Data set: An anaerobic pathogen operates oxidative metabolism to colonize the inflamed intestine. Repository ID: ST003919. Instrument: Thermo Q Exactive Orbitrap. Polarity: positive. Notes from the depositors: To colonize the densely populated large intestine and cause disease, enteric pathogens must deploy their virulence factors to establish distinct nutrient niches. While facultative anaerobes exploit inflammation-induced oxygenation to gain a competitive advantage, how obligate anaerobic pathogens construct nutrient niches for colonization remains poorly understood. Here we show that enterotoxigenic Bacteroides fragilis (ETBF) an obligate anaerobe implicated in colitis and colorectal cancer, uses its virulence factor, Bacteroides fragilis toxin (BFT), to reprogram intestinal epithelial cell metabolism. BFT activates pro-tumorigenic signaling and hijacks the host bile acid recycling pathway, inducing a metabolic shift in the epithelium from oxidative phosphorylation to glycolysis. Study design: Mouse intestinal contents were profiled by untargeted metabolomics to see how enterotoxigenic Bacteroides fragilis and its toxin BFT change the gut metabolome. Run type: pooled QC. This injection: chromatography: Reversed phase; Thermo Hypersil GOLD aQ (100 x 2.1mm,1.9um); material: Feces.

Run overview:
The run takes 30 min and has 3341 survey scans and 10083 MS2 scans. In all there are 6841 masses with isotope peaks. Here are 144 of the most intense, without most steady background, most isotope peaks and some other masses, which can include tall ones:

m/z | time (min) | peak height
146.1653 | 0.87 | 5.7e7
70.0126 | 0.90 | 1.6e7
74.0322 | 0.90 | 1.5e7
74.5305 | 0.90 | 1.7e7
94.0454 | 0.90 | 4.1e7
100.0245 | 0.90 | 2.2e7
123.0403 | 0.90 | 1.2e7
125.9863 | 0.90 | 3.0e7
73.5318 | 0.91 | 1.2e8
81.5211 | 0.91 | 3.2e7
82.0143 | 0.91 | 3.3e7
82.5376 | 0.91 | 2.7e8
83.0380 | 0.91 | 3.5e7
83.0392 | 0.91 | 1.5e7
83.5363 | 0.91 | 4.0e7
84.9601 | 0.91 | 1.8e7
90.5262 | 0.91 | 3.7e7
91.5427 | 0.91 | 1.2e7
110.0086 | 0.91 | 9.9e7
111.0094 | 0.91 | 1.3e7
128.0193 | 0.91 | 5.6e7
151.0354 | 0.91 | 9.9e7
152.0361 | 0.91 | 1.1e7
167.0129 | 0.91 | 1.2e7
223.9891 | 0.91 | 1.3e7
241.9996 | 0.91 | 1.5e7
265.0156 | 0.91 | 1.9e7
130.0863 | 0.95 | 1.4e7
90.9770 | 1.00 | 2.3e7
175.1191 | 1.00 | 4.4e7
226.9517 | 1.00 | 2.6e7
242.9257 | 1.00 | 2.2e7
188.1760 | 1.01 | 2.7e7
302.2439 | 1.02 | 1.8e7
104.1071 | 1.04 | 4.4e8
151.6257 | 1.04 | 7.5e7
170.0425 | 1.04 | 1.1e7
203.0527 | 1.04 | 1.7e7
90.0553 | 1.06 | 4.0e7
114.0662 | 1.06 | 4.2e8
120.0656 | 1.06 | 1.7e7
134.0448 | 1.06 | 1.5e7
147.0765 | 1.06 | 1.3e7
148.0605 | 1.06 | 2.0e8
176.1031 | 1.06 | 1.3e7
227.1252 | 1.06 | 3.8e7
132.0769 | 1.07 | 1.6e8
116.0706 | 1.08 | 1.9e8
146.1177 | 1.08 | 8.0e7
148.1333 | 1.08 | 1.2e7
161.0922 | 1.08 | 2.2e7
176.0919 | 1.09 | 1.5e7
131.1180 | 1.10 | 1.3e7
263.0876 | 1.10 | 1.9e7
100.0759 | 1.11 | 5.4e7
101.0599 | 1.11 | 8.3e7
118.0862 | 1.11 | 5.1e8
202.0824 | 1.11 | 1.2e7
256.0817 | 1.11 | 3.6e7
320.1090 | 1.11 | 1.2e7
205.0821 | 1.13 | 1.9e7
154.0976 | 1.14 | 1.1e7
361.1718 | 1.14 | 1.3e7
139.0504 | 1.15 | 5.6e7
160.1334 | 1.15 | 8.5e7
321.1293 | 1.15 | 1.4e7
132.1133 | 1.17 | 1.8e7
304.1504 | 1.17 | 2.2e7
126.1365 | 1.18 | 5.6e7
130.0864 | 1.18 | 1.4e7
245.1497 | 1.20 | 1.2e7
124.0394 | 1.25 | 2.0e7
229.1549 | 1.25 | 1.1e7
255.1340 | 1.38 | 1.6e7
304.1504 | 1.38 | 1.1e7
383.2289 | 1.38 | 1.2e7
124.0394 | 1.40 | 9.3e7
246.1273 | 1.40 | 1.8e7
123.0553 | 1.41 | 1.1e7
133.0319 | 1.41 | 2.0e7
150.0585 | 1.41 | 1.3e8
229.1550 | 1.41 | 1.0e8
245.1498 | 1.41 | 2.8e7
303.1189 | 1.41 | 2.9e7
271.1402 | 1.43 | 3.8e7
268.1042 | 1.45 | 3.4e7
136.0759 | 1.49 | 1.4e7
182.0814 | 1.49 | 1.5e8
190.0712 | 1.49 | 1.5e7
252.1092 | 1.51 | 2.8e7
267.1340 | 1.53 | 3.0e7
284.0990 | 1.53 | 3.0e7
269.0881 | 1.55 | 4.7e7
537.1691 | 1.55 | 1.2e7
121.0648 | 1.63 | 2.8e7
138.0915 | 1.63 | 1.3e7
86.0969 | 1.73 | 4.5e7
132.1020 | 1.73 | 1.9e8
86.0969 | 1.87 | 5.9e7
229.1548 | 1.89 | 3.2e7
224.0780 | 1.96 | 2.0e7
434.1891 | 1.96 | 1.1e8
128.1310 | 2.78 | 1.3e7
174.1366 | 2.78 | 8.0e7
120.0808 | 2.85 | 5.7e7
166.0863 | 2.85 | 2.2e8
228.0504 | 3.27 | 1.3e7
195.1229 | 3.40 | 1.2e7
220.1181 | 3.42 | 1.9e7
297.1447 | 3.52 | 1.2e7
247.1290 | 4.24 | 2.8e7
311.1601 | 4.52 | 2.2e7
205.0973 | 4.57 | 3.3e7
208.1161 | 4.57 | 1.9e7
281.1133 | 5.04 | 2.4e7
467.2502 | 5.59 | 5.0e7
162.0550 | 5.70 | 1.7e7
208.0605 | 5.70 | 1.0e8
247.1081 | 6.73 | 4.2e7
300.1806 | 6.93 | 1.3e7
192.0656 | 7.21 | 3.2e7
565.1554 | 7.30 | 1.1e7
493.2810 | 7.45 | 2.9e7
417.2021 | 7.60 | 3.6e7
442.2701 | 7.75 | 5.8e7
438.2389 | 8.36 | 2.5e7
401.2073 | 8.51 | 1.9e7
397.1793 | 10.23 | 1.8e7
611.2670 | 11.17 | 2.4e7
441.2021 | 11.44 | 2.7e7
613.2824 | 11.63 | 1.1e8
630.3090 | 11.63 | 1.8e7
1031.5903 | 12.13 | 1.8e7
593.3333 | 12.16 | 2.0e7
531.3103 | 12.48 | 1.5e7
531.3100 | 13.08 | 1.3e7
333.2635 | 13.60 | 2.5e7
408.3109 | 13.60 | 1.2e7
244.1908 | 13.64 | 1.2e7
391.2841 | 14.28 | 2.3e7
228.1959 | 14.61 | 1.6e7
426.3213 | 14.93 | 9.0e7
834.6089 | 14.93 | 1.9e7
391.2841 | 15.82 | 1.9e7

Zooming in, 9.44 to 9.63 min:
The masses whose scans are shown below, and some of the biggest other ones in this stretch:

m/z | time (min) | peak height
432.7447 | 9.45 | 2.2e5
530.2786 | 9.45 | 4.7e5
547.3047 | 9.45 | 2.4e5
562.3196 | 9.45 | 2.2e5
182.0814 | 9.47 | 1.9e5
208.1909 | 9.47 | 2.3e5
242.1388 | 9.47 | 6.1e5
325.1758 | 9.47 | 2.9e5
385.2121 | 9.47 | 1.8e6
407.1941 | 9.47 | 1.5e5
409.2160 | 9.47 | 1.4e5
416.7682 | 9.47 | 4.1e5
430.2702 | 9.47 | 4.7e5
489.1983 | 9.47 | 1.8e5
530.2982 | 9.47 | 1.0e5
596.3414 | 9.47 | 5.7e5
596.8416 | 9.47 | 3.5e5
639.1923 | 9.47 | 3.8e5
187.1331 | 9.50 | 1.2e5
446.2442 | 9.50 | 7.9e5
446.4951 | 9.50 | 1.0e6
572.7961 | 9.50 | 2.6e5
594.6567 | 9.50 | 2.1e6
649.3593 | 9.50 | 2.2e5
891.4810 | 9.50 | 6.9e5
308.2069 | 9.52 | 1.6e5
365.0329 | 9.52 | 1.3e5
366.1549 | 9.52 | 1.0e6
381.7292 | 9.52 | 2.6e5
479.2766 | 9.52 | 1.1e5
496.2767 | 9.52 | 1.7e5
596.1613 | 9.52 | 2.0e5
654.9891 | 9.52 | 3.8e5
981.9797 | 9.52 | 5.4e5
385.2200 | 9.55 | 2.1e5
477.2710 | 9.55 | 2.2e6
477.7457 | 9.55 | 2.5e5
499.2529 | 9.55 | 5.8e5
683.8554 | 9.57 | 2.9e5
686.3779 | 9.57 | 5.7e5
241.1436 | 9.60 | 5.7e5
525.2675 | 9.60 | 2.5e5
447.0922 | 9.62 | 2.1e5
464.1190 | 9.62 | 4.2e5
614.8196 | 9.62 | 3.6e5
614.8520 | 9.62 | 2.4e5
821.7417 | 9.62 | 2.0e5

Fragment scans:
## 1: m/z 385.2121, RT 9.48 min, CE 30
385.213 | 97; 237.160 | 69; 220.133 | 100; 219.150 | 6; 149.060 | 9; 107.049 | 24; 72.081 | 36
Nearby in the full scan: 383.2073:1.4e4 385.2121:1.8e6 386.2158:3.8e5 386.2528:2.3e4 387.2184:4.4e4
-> The ion is C22H29N2O4+. Confidence 0.98.
Assigned peaks:
72.081 C4H10N+
107.049 C7H7O+
149.060 C9H9O2+
219.150 C13H19N2O+ (loss of C9H10O3)
220.133 C13H18NO2+ (loss of C9H11NO2)
237.160 C13H21N2O2+ (loss of C9H8O2)
385.213 C22H29N2O4+ precursor

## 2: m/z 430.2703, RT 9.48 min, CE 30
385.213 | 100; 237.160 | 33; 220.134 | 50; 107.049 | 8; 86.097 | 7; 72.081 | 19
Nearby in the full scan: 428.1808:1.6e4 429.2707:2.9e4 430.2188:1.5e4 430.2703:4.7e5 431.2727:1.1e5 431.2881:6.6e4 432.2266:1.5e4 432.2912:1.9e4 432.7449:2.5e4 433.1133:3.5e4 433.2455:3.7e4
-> Mass differences fit C2H7N to 385.213. Candidate ion formulas, none certain: C24H36N3O4+, score 0.81. Top candidate: [M+H]+ of C24H35N3O4. Assuming C24H36N3O4+: fragment formulas: 385.213 C22H29N2O4+, 237.160 C13H21N2O2+, 220.134 C13H18NO2+, 107.049 C7H7O+, 86.097 C5H12N+, 72.081 C4H10N+.

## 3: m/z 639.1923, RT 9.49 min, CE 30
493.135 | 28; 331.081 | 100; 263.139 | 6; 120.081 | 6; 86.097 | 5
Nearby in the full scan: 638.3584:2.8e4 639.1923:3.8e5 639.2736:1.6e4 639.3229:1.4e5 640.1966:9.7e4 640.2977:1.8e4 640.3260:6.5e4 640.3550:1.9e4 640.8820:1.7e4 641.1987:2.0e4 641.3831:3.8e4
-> [M+H]+ of C29H34O16; a weak lead is Tricin 7-rutinoside, COc1cc(-c2cc(=O)c3c(O)cc(OC4OC(COC5OC(C)C(O)C(O)C5O)C(O)C(O)C4O)cc3o2)cc(OC)c1O or something close to it. Confidence 0.50. Likely class: Flavonoids.
Assigned peaks:
331.081 C17H15O7+
493.135 C23H25O12+ (loss of C6H10O4)

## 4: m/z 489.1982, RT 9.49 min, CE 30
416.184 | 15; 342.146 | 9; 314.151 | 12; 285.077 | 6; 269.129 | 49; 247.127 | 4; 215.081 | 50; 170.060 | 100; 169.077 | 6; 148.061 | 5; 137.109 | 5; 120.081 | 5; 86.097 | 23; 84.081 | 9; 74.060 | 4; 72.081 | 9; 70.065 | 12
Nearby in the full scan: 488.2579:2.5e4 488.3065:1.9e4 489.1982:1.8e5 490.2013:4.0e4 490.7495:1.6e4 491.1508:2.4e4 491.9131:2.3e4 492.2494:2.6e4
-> Fragments with one fitting formula: 86.097 C5H12N+, 72.081 C4H10N+, 70.065 C4H8N+. Candidate ion formulas, none certain: C23H29N4O8+, score 0.20.

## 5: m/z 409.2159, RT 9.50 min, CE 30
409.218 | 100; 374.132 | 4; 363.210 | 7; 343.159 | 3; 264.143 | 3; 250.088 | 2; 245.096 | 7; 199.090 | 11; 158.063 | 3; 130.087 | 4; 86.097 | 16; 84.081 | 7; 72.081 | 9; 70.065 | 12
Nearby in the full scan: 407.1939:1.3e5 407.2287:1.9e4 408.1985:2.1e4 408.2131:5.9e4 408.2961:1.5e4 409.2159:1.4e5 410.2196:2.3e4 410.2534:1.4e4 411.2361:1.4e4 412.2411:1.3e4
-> Best formula C21H32N2O4S as [M+H]+; not identified further.
Assigned peaks:
70.065 C4H8N+
72.081 C4H10N+
84.081 C5H10N+
86.097 C5H12N+
130.087 C6H12NO2+
158.063 C7H12NOS+
199.090 C9H15N2OS+
245.096 C10H17N2O3S+ (loss of C11H16O)
264.143 C15H22NOS+ (loss of C6H11NO3)
363.210 C20H31N2O2S+ (loss of CH2O2)
409.218 C21H33N2O4S+ precursor

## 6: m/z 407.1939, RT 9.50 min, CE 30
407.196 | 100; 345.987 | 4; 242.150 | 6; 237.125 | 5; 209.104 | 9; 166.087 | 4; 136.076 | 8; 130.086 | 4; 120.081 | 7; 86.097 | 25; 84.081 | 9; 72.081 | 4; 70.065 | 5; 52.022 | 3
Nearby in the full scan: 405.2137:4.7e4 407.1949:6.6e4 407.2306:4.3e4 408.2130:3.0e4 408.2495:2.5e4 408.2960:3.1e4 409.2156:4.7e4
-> C22H28N2NaO4+; most likely C22H28N2O4 as [M+Na]+. No structure assigned. This ion alone may not settle the call. Confidence 0.91.
Assigned peaks:
70.065 C4H8N+
72.081 C4H10N+
84.081 C5H10N+
86.097 C5H12N+
120.081 C8H10N+
130.086 C6H12NO2+
136.076 C8H10NO+
166.087 C9H12NO2+
209.104 C12H14N2Na+ (loss of C10H14O4)
237.125 C15H18NaO+ (loss of C7H10N2O3)
407.196 C22H28N2NaO4+ precursor

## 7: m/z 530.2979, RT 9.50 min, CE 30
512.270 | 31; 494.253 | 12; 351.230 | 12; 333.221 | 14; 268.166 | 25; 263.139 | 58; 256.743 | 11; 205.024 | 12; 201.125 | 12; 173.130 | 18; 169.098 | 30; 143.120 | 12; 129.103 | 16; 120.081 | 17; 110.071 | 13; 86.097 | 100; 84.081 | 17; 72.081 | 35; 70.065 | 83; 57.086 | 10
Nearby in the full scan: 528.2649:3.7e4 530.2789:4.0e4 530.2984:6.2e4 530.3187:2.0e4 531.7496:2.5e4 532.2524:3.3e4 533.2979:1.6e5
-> C27H40N5O6+; most likely C27H39N5O6 as [M+H]+. No structure assigned. Confidence 0.87. Likely class: Polypeptides.
Assigned peaks:
70.065 C4H8N+
72.081 C4H10N+
84.081 C5H10N+
86.097 C5H12N+
110.071 C5H8N3+
120.081 C8H10N+
129.103 C6H13N2O+
173.130 C8H17N2O2+
201.125 C9H17N2O3+
205.024 C9H5N2O4+
263.139 C14H19N2O3+
268.166 C13H22N3O3+
333.221 C24H29O+ (loss of C3H11N5O5)
351.230 C22H29N3O+•
494.253 C27H34N4O5+•

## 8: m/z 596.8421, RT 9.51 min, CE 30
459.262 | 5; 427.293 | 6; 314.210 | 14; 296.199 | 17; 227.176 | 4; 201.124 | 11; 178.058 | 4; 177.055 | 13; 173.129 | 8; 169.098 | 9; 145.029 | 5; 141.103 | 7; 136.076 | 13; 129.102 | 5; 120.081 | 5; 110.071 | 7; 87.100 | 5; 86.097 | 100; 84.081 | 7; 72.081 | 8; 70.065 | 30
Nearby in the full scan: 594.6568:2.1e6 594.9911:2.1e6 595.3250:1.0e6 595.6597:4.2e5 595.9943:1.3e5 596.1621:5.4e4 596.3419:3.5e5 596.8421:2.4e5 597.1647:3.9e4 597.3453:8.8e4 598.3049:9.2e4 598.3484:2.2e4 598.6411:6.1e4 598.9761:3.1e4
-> Fragments with one fitting formula: 169.098 C8H13N2O2+, 141.103 C7H13N2O+, 136.076 C8H10NO+, 129.102 C6H13N2O+, 110.071 C5H8N3+, 86.097 C5H12N+, 84.081 C5H10N+, 72.081 C4H10N+, 70.065 C4H8N+. The spectrum may be mixed.

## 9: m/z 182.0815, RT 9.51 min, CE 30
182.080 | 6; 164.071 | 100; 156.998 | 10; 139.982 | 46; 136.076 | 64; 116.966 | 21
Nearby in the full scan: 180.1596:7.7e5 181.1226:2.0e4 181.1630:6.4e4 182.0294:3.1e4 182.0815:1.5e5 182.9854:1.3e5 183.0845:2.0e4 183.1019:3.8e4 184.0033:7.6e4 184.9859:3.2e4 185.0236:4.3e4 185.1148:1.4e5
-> Ion formula probably C9H12NO3+. Confidence 0.79.
Chance of each structure for C9H11NO3 [M+H]+:
1-(2-amino-6-hydroxy-4-methoxyphenyl)ethanone, COc1cc(N)c(C(C)=O)c(O)c1 (0.06)
CC(=O)c1c(CO)cnc(C)c1O (0.06)
3-acetyl-4-hydroxy-1,6-dimethylpyridin-2-one, CC(=O)c1c(O)cc(C)n(C)c1=O (0.05)
something else (0.83)
Assigned peaks:
136.076 C8H10NO+ (loss of CH2O2)
164.071 C9H10NO2+ (loss of H2O)
182.080 C9H12NO3+ precursor

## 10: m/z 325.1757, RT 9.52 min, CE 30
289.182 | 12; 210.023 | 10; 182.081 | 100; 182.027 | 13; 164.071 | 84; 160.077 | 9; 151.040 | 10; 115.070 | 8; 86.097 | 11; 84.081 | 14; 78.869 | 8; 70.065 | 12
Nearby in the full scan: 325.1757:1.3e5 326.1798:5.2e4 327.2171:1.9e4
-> Ion formula probably C16H25N2O5+. This ion alone may not settle the call. Confidence 0.62.
Assigned peaks:
70.065 C4H8N+
84.081 C5H10N+
86.097 C5H12N+
151.040 C8H7O3+ (loss of C8H18N2O2)
160.077 C10H10NO+ (loss of C6H15NO4)
164.071 C9H10NO2+ (loss of C7H15NO3)
182.081 C9H12NO3+ (loss of C7H13NO2)

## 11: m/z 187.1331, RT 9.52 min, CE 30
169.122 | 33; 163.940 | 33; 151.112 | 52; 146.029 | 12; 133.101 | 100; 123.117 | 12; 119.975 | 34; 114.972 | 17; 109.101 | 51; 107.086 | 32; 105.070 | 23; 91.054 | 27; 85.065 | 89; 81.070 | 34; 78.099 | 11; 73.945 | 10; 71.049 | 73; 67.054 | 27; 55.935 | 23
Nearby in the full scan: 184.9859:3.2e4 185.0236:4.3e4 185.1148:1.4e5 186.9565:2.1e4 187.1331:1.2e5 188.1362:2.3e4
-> C10H19O3+; most likely C10H18O3 as [M+H]+. No structure assigned. Confidence 0.80.
Assigned peaks:
67.054 C5H7+ (loss of C5H12O3)
71.049 C4H7O+ (loss of C6H12O2)
81.070 C6H9+ (loss of C4H10O3)
85.065 C5H9O+ (loss of C5H10O2)
91.054 C7H7+
105.070 C8H9+
107.086 C8H11+
109.101 C8H13+ (loss of C2H6O3)
123.117 C9H15+ (loss of CH2O2 + H2O)
133.101 C10H13+ (loss of 3 H2O)
151.112 C10H15O+ (loss of 2 H2O)
169.122 C10H17O2+ (loss of H2O)

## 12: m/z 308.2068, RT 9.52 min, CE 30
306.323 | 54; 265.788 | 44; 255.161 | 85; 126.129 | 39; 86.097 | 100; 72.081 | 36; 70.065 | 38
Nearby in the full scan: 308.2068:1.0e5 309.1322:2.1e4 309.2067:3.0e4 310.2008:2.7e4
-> Ion formula probably C14H30NO6+. This ion alone may not settle the call. Confidence 0.79.
Assigned peaks:
70.065 C4H8N+
72.081 C4H10N+
86.097 C5H12N+
126.129 C8H16N+ (loss of C6H14O6)

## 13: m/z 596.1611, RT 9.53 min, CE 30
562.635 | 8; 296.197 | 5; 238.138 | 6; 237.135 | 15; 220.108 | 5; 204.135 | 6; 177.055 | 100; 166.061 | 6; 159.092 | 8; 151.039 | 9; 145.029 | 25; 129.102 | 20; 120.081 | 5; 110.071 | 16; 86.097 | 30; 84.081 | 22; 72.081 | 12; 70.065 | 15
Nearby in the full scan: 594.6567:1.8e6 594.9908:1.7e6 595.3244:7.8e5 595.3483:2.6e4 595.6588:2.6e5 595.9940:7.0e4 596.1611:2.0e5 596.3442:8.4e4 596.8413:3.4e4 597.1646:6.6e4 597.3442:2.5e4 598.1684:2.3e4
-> Ion formula probably C26H30NO15+. Confidence 0.63. The spectrum may be mixed.
Assigned peaks:
145.029 C9H5O2+
151.039 C8H7O3+
177.055 C10H9O3+

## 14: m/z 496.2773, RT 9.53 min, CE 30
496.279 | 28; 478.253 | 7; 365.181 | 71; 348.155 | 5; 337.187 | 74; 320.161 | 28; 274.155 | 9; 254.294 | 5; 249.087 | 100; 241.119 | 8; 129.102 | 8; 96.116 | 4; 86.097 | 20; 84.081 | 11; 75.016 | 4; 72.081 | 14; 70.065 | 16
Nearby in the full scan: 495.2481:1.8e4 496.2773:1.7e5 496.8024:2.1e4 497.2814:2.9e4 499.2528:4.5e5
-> Fragments with one fitting formula: 129.102 C6H13N2O+, 86.097 C5H12N+, 84.081 C5H10N+, 72.081 C4H10N+, 70.065 C4H8N+. Candidate ion formulas, none certain: C23H38N5O7+, score 0.16.

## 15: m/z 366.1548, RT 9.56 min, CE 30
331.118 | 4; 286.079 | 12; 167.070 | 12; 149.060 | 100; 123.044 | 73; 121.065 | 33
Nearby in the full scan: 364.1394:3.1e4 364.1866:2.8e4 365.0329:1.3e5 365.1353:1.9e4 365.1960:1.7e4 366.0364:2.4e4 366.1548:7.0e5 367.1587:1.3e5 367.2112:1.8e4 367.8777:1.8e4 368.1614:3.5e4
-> C18H24NO7+; most likely C18H20O7 as [M+NH4]+. No structure assigned. Confidence 0.92.
Assigned peaks:
121.065 C8H9O+
123.044 C7H7O2+
149.060 C9H9O2+
167.070 C9H11O3+ (loss of C9H13NO4)
331.118 C18H19O6+ (loss of H2O + NH3)

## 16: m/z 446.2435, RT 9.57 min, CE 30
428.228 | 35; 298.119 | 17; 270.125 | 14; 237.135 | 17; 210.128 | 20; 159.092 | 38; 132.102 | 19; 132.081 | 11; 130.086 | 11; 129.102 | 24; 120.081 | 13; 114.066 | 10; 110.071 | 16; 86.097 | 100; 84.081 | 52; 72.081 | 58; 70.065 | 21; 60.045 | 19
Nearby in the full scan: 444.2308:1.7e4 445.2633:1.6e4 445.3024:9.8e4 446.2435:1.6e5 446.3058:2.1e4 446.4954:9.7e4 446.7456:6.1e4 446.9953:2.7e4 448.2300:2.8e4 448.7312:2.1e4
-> Ion formula probably C19H36N5O5S+. The call may need more than this one scan. Confidence 0.63. The spectrum may be mixed.
Assigned peaks:
60.045 C2H6NO+
70.065 C4H8N+
72.081 C4H10N+
84.081 C5H10N+
86.097 C5H12N+
110.071 C5H8N3+
114.066 C4H8N3O+
120.081 C8H10N+
129.102 C6H13N2O+
130.086 C6H12NO2+
132.081 C9H10N+
132.102 C6H14NO2+
159.092 C10H11N2+
237.135 C11H17N4O2+
298.119 C8H20N5O5S+ (loss of C11H16)

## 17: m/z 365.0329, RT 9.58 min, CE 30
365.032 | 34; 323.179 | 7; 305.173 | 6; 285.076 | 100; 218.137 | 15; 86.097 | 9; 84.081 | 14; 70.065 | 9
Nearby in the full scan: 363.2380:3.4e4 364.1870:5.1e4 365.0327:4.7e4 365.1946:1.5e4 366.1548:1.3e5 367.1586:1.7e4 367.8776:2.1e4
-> Mass differences fit SO3 to 285.076. Fragments with one fitting formula: 86.097 C5H12N+, 84.081 C5H10N+, 70.065 C4H8N+.

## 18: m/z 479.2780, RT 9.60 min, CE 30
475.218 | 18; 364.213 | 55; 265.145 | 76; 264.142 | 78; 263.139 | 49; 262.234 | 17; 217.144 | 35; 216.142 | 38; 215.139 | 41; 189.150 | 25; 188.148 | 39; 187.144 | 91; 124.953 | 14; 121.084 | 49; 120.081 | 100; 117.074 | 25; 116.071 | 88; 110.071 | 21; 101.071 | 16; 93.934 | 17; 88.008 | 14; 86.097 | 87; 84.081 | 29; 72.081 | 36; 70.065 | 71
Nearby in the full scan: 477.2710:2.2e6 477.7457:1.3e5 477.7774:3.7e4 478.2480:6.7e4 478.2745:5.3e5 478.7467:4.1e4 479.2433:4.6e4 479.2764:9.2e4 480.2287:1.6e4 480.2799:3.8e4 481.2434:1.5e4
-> Ion formula probably C24H37N4O6+. The selected precursor is its M+2 isotope peak. Confidence 0.61.

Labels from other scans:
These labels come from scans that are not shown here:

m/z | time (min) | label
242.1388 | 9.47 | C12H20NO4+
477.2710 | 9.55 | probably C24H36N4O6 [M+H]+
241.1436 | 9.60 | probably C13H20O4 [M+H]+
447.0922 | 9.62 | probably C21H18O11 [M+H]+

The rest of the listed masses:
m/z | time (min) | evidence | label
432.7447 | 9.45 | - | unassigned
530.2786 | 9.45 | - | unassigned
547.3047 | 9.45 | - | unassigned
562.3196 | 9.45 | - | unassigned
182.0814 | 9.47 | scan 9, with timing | C9H12NO3+, probably an in-source fragment of the molecule that gives 325.1758 (tentatively C16H25N2O5+)
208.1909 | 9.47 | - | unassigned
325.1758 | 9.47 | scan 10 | tentatively C16H25N2O5+
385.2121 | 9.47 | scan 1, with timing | probably [M+H]+ of the molecule that gives 407.1941 (C22H28N2O4)
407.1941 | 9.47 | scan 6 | probably C22H28N2O4 [M+Na]+
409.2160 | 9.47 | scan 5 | probably C21H32N2O4S [M+H]+
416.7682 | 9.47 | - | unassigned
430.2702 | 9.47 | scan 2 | unassigned
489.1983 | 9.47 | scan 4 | unassigned
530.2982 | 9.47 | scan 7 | probably C27H39N5O6 [M+H]+
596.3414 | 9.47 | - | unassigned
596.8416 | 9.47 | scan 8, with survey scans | probably an isotope peak of 596.3414
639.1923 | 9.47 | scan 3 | tentatively Tricin 7-rutinoside or an isomer, C29H34O16 [M+H]+
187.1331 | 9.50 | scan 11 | probably C10H18O3 [M+H]+
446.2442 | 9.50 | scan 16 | tentatively C19H36N5O5S+ (the spectrum may be mixed)
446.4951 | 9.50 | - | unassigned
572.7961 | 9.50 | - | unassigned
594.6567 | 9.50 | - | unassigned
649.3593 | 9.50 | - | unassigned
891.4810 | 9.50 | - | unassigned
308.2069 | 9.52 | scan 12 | tentatively C14H30NO6+
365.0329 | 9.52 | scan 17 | unassigned
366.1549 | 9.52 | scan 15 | probably C18H20O7 [M+NH4]+
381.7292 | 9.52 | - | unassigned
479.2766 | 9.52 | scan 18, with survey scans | probably an isotope peak of 477.2710
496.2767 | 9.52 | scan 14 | unassigned
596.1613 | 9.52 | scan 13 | tentatively C26H30NO15+ (the spectrum may be mixed)
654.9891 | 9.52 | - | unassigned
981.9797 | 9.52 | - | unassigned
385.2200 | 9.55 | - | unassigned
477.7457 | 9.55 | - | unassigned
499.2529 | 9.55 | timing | probably [M+Na]+ of the molecule that gives 477.2710 (C24H36N4O6)
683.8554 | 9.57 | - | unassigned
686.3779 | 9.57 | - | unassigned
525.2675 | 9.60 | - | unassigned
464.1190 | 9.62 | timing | probably [M+NH4]+ of the molecule that gives 447.0922 (C21H18O11)
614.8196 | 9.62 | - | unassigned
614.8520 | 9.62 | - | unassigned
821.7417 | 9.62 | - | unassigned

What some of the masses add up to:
- At 9.47 min, 2 masses probably come from one molecule, C22H28N2O4: 407.1941 [M+Na]+ and 385.2121 [M+H]+.
- At 9.55 min, 2 masses probably come from one molecule, C24H36N4O6: 477.2710 [M+H]+ and 499.2529 [M+Na]+.
- At 9.62 min, 2 masses probably come from one molecule, C21H18O11: 447.0922 [M+H]+ and 464.1190 [M+NH4]+.